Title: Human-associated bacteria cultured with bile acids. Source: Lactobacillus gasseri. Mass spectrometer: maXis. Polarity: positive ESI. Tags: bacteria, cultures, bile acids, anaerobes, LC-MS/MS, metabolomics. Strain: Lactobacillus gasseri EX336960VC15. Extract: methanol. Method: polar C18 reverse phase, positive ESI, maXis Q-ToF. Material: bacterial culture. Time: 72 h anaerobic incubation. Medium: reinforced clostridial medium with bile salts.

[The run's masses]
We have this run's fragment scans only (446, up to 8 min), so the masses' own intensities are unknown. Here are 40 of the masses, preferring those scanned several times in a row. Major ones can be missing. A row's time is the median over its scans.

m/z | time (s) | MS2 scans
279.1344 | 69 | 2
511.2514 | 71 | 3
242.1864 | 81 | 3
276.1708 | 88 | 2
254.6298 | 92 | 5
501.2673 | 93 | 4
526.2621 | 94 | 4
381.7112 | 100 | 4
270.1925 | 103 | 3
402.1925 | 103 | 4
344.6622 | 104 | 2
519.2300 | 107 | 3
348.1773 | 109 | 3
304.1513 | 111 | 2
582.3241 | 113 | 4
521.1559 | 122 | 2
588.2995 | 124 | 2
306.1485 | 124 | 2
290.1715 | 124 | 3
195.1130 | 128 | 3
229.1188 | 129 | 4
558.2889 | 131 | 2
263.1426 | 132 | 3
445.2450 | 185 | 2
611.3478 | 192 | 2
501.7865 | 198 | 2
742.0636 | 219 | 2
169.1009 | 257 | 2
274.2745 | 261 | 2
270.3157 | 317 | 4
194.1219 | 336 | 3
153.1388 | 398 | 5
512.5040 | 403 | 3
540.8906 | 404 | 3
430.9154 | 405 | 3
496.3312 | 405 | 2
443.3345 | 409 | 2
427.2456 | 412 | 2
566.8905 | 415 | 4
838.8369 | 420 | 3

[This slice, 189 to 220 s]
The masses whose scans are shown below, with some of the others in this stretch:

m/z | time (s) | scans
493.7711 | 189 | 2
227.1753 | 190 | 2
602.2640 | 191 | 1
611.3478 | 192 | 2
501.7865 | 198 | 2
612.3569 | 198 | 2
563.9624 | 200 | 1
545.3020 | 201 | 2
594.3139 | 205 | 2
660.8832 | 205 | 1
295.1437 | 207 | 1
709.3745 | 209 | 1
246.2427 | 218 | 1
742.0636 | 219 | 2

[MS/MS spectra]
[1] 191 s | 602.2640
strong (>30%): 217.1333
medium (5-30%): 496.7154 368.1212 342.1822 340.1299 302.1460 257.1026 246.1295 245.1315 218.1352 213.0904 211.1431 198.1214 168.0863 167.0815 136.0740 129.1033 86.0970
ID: Likely formula C29H39N5O7S ([M+H]+, ion C29H40N5O7S+). A better scan would help confirm this. Estimated probability 0.91.
Assigned peaks:
- 86.0970 C5H12N+
- 167.0815 C8H11N2O2+
- 211.1431 C11H19N2O2+
- 217.1333 C13H17N2O+
- 302.1460 C11H20N5O5+
Ranked candidates for C29H39N5O7S [M+H]+:
- CSCCC(NC(=O)C1CCC(=O)N1)C(=O)N1CCCC1C(=O)NC(Cc1ccccc1)C(=O)N1CCCC1C(=O)O (in silico) (0.20)
- other (0.80)

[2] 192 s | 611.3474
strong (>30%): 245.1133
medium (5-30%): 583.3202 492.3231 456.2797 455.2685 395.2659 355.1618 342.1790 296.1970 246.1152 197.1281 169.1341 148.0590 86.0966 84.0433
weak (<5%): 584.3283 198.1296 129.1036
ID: Low-mass fragments fit 169.1341 C9H17N2O+, 86.0966 C5H12N+. Commonly read as 86.0966 (leucine or isoleucine immonium), though other structures fit. Formula: undetermined. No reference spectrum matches.

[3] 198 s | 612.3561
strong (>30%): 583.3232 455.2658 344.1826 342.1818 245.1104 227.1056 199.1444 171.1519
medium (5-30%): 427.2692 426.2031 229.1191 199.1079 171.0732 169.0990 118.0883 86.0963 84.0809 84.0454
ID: Low-mass fragments fit 86.0963 C5H12N+, 84.0809 C5H10N+. Commonly read as 86.0963 (leucine or isoleucine immonium), though other structures fit. Formula: undetermined. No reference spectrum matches.

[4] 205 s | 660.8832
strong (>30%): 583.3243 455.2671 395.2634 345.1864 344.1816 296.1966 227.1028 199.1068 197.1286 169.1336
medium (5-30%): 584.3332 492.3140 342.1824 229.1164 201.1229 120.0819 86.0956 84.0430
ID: Low-mass fragments fit 86.0956 C5H12N+. Commonly read as 86.0956 (leucine or isoleucine immonium), though other structures fit. Formula: undetermined. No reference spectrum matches.

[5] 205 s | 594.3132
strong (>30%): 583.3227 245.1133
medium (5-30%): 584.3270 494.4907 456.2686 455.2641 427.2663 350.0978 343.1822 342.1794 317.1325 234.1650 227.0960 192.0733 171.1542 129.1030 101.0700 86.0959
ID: Low-mass fragments fit 129.1030 C6H13N2O+, 101.0700 C4H9N2O+, 86.0959 C5H12N+. Formula: undetermined. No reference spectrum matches.

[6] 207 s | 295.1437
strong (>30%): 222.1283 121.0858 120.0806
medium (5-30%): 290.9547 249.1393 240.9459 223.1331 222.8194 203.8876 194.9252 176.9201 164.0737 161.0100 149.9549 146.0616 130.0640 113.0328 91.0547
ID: Likely formula C18H18N2O2 ([M+H]+, ion C18H19N2O2+). Some main peaks are unassigned, so the spectrum may be mixed.

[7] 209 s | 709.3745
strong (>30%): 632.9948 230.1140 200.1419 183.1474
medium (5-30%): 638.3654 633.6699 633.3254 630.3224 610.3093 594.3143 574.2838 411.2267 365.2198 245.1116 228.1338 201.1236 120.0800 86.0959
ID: Low-mass fragments fit 120.0800 C8H10N+, 86.0959 C5H12N+. Commonly read as 120.0800 (phenylalanine immonium), 86.0959 (leucine or isoleucine immonium), though other structures fit. Formula: undetermined. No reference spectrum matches.

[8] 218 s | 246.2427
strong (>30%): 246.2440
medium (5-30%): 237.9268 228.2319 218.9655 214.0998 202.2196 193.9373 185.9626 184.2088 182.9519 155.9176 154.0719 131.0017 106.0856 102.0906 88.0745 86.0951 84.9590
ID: Composition C14H32NO2+; not identified further.

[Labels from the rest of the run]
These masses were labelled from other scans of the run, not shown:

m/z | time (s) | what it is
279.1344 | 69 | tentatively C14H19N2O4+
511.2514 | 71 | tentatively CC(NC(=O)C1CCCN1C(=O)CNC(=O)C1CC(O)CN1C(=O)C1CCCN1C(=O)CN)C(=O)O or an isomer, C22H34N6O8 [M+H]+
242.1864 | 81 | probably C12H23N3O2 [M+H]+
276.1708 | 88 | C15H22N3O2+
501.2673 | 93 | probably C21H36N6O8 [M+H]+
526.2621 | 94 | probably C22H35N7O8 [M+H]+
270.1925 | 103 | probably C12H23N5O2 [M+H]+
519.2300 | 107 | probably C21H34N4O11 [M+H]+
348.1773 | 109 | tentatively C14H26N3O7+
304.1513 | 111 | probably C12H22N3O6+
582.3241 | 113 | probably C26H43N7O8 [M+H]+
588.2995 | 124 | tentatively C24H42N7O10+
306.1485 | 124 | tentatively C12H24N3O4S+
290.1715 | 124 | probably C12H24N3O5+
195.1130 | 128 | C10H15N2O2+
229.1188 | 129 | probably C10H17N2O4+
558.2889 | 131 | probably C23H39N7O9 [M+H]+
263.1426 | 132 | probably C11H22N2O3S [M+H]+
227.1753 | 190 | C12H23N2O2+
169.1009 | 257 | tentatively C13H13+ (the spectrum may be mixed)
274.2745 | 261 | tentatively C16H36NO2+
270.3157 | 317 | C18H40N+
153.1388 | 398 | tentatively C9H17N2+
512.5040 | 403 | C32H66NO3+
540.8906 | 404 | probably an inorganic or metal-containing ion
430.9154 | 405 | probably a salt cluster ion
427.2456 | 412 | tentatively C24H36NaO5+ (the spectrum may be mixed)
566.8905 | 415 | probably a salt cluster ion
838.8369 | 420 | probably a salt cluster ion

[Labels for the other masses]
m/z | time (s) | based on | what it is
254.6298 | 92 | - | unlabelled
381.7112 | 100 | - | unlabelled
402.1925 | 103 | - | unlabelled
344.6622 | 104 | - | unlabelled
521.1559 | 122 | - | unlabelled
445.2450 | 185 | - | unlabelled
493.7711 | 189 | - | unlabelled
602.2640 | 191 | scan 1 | probably C29H39N5O7S [M+H]+
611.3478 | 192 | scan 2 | unlabelled
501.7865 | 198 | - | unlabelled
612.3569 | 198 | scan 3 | unlabelled
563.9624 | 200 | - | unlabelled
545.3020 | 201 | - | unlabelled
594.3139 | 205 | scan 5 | unlabelled
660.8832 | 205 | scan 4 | unlabelled
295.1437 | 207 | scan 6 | probably C18H18N2O2 [M+H]+ (the spectrum may be mixed)
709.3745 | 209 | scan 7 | unlabelled
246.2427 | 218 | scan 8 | probably C14H32NO2+
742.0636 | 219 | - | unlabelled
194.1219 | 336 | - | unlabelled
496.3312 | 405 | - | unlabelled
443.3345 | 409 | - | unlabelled